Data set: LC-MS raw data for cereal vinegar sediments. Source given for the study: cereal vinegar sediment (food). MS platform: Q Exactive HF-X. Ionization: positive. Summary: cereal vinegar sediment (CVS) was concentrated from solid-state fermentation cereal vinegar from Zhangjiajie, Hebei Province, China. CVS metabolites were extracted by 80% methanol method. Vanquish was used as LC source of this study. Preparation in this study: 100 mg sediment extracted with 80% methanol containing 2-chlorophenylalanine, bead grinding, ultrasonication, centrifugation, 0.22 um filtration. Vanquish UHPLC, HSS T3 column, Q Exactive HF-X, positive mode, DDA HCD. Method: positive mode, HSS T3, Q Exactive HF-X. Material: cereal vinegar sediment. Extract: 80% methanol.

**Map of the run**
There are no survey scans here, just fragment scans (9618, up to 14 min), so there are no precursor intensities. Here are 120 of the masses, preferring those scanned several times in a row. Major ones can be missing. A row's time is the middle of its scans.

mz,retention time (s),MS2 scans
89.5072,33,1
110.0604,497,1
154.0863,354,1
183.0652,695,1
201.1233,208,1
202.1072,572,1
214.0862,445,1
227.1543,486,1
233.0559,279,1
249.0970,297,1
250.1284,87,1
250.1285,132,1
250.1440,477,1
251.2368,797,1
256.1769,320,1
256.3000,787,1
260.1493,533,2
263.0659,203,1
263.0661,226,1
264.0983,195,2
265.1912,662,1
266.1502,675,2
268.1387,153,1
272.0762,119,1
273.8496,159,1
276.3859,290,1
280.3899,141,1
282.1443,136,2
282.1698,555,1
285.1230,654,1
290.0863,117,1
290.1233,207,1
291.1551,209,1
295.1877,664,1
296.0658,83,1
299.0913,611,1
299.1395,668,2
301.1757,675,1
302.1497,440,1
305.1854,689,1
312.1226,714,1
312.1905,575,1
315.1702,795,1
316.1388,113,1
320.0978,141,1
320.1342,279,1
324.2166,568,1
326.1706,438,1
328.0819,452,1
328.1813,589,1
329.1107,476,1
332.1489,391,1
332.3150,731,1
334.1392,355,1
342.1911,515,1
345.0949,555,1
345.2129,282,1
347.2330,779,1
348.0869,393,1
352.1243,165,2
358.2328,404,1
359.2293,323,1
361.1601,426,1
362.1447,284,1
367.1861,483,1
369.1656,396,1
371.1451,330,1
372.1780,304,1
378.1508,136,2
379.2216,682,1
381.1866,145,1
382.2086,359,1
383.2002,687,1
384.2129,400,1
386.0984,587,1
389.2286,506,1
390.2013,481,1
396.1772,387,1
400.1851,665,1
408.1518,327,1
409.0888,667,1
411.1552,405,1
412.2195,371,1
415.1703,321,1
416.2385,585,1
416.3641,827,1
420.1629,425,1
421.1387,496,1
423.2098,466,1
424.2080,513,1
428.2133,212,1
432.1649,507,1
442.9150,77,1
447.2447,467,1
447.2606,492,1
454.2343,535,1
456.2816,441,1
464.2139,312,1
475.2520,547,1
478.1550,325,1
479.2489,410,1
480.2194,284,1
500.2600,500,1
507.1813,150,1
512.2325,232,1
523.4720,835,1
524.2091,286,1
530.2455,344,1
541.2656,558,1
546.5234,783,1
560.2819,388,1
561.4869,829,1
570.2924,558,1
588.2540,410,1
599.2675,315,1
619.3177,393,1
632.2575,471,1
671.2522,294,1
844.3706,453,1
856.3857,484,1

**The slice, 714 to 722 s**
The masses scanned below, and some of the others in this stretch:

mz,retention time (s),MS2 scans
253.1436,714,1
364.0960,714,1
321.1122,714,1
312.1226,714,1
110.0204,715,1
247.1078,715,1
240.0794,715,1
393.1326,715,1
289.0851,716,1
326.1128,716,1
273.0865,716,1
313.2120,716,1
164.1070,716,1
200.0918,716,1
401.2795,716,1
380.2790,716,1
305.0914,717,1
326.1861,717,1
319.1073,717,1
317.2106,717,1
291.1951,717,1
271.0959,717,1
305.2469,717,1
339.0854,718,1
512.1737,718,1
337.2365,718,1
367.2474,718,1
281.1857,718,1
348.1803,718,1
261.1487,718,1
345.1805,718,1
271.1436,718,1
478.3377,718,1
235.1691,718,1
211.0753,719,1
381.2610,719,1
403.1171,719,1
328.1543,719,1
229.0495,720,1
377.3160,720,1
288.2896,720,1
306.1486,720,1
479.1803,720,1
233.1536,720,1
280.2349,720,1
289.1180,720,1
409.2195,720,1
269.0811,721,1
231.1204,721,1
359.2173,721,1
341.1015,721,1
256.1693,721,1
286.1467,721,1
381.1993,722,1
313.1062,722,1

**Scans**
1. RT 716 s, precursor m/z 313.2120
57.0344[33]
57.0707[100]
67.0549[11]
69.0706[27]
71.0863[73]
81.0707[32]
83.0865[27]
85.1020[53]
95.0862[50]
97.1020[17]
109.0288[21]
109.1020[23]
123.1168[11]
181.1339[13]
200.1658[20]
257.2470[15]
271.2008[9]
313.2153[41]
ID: Best ion formula, uncertain: C16H29N2O4+.
Fragment ions: m/z 57.0344 C3H5O+; m/z 57.0707 C4H9+; m/z 67.0549 C5H7+; m/z 69.0706 C5H9+; m/z 71.0863 C5H11+; m/z 81.0707 C6H9+; m/z 83.0865 C6H11+; m/z 85.1020 C6H13+; m/z 95.0862 C7H11+; m/z 97.1020 C7H13+; m/z 109.0288 C6H5O2+; m/z 109.1020 C8H13+; m/z 123.1168 C9H15+; m/z 181.1339 C10H17N2O+; m/z 200.1658 C11H22NO2+; m/z 313.2153 precursor

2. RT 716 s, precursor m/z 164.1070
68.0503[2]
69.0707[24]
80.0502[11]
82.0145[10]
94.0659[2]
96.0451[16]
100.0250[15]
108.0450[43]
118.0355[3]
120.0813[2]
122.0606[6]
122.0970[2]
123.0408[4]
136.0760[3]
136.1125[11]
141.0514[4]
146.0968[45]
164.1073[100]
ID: The ion is C10H14NO+.
Fragment ions: m/z 68.0503 C4H6N+ (loss of C6H8O); m/z 69.0707 C5H9+ (loss of C5H5NO); m/z 80.0502 C5H6N+ (loss of C5H8O); m/z 94.0659 C6H8N+ (loss of C4H6O); m/z 96.0451 C5H6NO+ (loss of C5H8); m/z 108.0450 C6H6NO+ (loss of C4H8); m/z 120.0813 C8H10N+ (loss of C2H4O); m/z 122.0606 C7H8NO+ (loss of C3H6); m/z 122.0970 C8H12N+ (loss of C2H2O); m/z 136.0760 C8H10NO+ (loss of C2H4); m/z 136.1125 C9H14N+ (loss of CO); m/z 146.0968 C10H12N+ (loss of H2O); m/z 164.1073 precursor

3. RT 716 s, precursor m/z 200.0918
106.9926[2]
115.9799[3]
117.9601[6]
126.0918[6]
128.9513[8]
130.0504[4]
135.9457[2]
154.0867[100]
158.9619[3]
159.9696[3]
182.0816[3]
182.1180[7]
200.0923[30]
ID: The ion is C9H14NO4+. Class: Carboxylic acids and derivatives.
Fragment ions: m/z 126.0918 C7H12NO+ (loss of C2H2O3); m/z 154.0867 C8H12NO2+ (loss of CH2O2); m/z 200.0923 precursor

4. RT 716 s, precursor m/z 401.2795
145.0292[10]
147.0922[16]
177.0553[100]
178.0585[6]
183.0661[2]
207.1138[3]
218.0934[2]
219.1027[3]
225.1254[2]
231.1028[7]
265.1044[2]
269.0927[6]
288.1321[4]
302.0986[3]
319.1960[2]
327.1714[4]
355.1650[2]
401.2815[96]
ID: Small ions: 147.0922 C9H11N2+. Candidate ion formulas, none certain: C24H37N2O3+ 0.42. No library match.

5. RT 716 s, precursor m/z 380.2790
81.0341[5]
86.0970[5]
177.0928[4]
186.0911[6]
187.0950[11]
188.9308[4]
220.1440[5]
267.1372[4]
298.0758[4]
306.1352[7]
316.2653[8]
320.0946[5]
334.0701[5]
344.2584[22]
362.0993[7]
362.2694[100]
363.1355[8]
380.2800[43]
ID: C22H38NO4+; most likely C22H37NO4 as [M+H]+. No structure assigned.
Fragment ions: m/z 81.0341 C5H5O+; m/z 86.0970 C5H12N+; m/z 177.0928 C11H13O2+; m/z 316.2653 C21H34NO+ (loss of CH2O2 + H2O); m/z 362.2694 C22H36NO3+ (loss of H2O); m/z 380.2800 precursor

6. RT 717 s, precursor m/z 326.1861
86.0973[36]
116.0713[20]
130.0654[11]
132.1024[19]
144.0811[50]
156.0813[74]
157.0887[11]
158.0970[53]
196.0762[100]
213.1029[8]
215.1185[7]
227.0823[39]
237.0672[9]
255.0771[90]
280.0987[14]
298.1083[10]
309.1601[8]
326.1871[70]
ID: C19H24N3O2+; most likely C19H23N3O2 as [M+H]+. No structure assigned. Class: Indoles and derivatives.
Fragment ions: m/z 86.0973 C5H12N+; m/z 116.0713 C5H10NO2+; m/z 130.0654 C9H8N+; m/z 132.1024 C6H14NO2+; m/z 144.0811 C10H10N+; m/z 156.0813 C11H10N+; m/z 157.0887 C11H11N+•; m/z 158.0970 C11H12N+; m/z 196.0762 C13H10NO+; m/z 213.1029 C13H13N2O+; m/z 215.1185 C13H15N2O+; m/z 227.0823 C13H11N2O2+ (loss of C6H13N); m/z 309.1601 C19H21N2O2+ (loss of NH3); m/z 326.1871 precursor

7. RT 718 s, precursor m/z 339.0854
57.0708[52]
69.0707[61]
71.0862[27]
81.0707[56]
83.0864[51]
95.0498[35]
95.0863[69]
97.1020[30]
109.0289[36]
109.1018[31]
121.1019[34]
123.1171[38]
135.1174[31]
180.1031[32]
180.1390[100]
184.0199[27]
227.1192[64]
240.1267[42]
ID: Small ions: 135.1174 C10H15+, 123.1171 C9H15+, 121.1019 C9H13+, 109.1018 C8H13+, 109.0289 C6H5O2+, 97.1020 C7H13+, 95.0863 C7H11+, 95.0498 C6H7O+, 83.0864 C6H11+, 81.0707 C6H9+, 71.0862 C5H11+, 69.0707 C5H9+, 57.0708 C4H9+. No confident formula. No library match.

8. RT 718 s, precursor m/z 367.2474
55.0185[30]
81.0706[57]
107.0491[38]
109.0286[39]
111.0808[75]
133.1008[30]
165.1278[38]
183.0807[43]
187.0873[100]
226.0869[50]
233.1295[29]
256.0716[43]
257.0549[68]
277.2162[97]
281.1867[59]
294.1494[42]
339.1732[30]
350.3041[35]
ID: Small ions: 111.0808 C7H11O+, 109.0286 C6H5O2+, 81.0706 C6H9+, 55.0185 C3H3O+. No confident formula. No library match.

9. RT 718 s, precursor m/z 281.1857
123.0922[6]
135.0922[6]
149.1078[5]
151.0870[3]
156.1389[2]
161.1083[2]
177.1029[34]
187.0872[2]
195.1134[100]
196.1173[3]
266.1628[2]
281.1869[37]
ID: The ion is C15H25N2O3+.
Fragment ions: m/z 123.0922 C7H11N2+; m/z 135.0922 C8H11N2+; m/z 149.1078 C9H13N2+; m/z 177.1029 C10H13N2O+; m/z 195.1134 C10H15N2O2+ (loss of C5H10O); m/z 281.1869 precursor

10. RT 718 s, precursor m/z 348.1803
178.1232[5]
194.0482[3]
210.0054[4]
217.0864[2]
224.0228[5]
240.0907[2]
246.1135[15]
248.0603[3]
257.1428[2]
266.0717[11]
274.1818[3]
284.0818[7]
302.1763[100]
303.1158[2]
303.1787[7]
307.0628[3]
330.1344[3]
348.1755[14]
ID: C19H26NO5+; most likely C19H25NO5 as [M+H]+. No structure assigned. Class: Carboxylic acids and derivatives.
Fragment ions: m/z 178.1232 C11H16NO+; m/z 246.1135 C14H16NO3+; m/z 302.1763 C18H24NO3+ (loss of CH2O2)

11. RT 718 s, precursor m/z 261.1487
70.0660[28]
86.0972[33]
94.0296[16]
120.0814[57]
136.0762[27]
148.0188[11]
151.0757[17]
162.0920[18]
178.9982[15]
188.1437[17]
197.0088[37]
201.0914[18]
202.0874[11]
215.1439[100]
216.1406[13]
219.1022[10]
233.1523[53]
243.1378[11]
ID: Mass differences fit C3H6 to 219.1022, CH2O2 to 215.1439. Small ions: 86.0972 C5H12N+, 70.0660 C4H8N+. No confident formula. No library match.

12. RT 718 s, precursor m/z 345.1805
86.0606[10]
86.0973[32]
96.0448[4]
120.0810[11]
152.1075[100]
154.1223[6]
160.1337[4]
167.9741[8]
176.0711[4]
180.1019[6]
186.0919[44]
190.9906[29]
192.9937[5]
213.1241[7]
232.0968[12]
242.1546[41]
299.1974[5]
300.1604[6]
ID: C19H25N2O4+; most likely C19H24N2O4 as [M+H]+. No structure assigned.
Fragment ions: m/z 86.0606 C4H8NO+; m/z 86.0973 C5H12N+; m/z 96.0448 C5H6NO+; m/z 120.0810 C8H10N+; m/z 152.1075 C9H14NO+; m/z 160.1337 C8H18NO2+; m/z 176.0711 C10H10NO2+; m/z 180.1019 C10H14NO2+; m/z 186.0919 C12H12NO+; m/z 213.1241 C10H17N2O3+; m/z 242.1546 C16H20NO+; m/z 300.1604 C18H22NO3+ (loss of CH3NO)

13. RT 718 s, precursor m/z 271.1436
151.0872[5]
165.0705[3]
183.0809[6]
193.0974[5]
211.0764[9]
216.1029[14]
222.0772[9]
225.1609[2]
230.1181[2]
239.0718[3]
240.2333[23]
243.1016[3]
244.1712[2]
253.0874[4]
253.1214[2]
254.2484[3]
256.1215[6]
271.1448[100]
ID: Mass differences fit C6H6 to 193.0974. Small ions: 151.0872 C8H11N2O+. No confident formula. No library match.

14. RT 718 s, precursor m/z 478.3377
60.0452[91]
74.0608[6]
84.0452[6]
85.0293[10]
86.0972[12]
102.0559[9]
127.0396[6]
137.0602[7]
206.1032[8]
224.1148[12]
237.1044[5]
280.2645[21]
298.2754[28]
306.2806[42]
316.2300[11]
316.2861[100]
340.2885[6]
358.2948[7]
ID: A weak lead: HexCer 18:0;O2, C24H47NO8, [M+H]+.
Fragment ions: m/z 60.0452 C2H6NO+; m/z 74.0608 C3H8NO+; m/z 84.0452 C4H6NO+; m/z 85.0293 C4H5O2+; m/z 86.0972 C5H12N+; m/z 102.0559 C4H8NO2+; m/z 127.0396 C6H7O3+; m/z 137.0602 C8H9O2+; m/z 206.1032 C8H16NO5+; m/z 224.1148 C8H18NO6+; m/z 280.2645 C18H34NO+; m/z 298.2754 C18H36NO2+; m/z 316.2861 C18H38NO3+

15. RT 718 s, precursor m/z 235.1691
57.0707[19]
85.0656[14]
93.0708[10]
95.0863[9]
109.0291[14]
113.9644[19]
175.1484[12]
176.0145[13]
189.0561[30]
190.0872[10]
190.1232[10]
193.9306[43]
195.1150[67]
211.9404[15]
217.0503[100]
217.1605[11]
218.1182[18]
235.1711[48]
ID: The ion is C15H23O2+. Much of the strong signal is not assigned to this ion.

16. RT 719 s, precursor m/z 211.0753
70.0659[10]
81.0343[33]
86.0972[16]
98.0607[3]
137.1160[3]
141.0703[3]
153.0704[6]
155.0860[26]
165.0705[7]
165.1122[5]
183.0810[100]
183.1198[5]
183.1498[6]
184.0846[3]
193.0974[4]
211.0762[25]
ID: Mass differences fit CO to 183.0810. Small ions: 155.0860 C12H11+, 86.0972 C5H12N+, 81.0343 C5H5O+, 70.0659 C4H8N+. No confident formula. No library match.

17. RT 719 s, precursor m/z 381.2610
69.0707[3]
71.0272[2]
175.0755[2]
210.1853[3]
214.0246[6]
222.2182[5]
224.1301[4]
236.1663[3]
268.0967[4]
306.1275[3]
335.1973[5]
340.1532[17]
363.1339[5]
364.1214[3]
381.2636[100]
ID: The ion is C20H38NaO5+. This ion alone may not settle the call.

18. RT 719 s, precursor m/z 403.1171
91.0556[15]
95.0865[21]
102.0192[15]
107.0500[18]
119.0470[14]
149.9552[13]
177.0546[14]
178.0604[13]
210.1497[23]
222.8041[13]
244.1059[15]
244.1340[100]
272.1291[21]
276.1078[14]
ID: Small ions: 107.0500 C7H7O+, 102.0192 C3H4NO3+, 95.0865 C7H11+. No confident formula. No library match.

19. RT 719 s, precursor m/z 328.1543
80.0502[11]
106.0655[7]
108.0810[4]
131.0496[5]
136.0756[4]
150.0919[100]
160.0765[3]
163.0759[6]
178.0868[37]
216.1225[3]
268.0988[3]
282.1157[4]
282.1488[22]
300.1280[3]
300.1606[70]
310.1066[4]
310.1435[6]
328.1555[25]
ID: The ion is C19H22NO4+.
Fragment ions: m/z 80.0502 C5H6N+; m/z 106.0655 C7H8N+; m/z 131.0496 C9H7O+; m/z 150.0919 C9H12NO+; m/z 163.0759 C10H11O2+; m/z 178.0868 C10H12NO2+; m/z 300.1606 C18H22NO3+ (loss of CO); m/z 328.1555 precursor

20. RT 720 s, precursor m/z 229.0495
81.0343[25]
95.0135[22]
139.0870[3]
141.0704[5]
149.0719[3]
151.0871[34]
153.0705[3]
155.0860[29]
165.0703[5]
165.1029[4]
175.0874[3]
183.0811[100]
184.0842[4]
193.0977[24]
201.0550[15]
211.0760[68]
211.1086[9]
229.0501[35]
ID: Mass differences fit CO to 201.0550. Small ions: 141.0704 C11H9+, 95.0135 C5H3O2+, 81.0343 C5H5O+. No confident formula. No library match.

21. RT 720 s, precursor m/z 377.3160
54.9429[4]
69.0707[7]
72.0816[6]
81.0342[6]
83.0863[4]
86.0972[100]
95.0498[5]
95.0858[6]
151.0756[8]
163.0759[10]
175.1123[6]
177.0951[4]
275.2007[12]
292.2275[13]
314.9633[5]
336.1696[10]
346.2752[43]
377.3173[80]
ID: Mass differences fit CH5N to 346.2752. Candidate ion formulas, none certain: C23H41N2O2+ 0.58. The first would be C23H40N2O2 as [M+H]+. If C23H41N2O2+: peaks explained: 346.2752 C22H36NO2+, 292.2275 C18H30NO2+, 175.1123 C12H15O+, 163.0759 C10H11O2+, 151.0756 C9H11O2+, 95.0858 C7H11+, 95.0498 C6H7O+, 86.0972 C5H12N+, 81.0342 C5H5O+, 72.0816 C4H10N+, 69.0707 C5H9+. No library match.

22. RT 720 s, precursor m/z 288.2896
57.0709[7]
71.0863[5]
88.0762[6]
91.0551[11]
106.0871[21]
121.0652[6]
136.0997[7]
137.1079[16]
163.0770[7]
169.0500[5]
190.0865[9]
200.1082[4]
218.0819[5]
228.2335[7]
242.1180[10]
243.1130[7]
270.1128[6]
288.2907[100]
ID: The ion is C17H38NO2+.

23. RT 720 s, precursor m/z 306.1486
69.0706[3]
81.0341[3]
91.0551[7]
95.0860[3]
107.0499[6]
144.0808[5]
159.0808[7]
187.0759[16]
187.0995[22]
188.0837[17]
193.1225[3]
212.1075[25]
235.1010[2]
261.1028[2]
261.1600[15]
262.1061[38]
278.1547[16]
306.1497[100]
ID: Mass differences fit CO to 278.1547. Small ions: 144.0808 C10H10N+, 107.0499 C7H7O+, 95.0860 C7H11+, 91.0551 C7H7+, 81.0341 C5H5O+, 69.0706 C5H9+. No confident formula. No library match.

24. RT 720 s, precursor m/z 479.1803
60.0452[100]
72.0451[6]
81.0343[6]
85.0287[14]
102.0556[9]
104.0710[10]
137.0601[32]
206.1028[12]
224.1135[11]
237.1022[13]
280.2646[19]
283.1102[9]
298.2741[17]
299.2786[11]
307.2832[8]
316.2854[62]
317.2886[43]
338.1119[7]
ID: Small ions: 104.0710 C4H10NO2+, 102.0556 C4H8NO2+, 85.0287 C4H5O2+, 81.0343 C5H5O+, 72.0451 C3H6NO+, 60.0452 C2H6NO+. No confident formula. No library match.

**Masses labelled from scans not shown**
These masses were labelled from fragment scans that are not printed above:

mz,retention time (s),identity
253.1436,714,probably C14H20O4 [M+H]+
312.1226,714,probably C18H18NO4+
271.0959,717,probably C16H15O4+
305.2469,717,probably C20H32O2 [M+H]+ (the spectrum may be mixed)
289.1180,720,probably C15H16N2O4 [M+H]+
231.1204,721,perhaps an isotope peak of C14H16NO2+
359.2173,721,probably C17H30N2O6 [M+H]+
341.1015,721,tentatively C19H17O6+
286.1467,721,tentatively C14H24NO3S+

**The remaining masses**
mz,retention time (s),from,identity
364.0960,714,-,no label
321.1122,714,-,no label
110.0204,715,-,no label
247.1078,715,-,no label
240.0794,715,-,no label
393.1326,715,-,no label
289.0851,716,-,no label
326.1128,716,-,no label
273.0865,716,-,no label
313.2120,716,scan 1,tentatively C16H29N2O4+
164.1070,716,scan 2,C10H14NO+
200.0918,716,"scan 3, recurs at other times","C9H14NO4+ (perhaps background, or a peak's tail)"
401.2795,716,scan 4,no label
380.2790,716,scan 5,probably C22H37NO4 [M+H]+
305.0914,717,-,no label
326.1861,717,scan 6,probably C19H23N3O2 [M+H]+
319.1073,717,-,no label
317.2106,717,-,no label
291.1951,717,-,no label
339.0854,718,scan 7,no label
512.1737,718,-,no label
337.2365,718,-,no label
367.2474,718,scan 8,no label
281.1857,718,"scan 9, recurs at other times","C15H25N2O3+ (perhaps background, or a peak's tail)"
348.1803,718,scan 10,probably C19H25NO5 [M+H]+
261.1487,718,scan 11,no label
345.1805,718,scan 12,probably C19H24N2O4 [M+H]+
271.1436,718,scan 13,no label
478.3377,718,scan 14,"tentatively HexCer 18:0;O2, C24H47NO8 [M+H]+"
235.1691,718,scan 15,probably C15H23O2+ (the spectrum may be mixed)
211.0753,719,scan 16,no label
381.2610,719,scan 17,probably C20H38NaO5+
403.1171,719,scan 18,no label
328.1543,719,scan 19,C19H22NO4+
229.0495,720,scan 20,no label
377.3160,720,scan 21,no label
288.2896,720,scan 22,probably C17H38NO2+
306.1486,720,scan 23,no label
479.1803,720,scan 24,no label
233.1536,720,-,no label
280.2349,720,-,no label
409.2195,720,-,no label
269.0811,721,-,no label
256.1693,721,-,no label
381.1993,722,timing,probably [M+Na]+ of the molecule that gives 359.2173 (C17H30N2O6)
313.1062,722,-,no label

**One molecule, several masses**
- At 721 s, 2 masses probably come from one molecule, C17H30N2O6: 359.2173 [M+H]+ and 381.1993 [M+Na]+.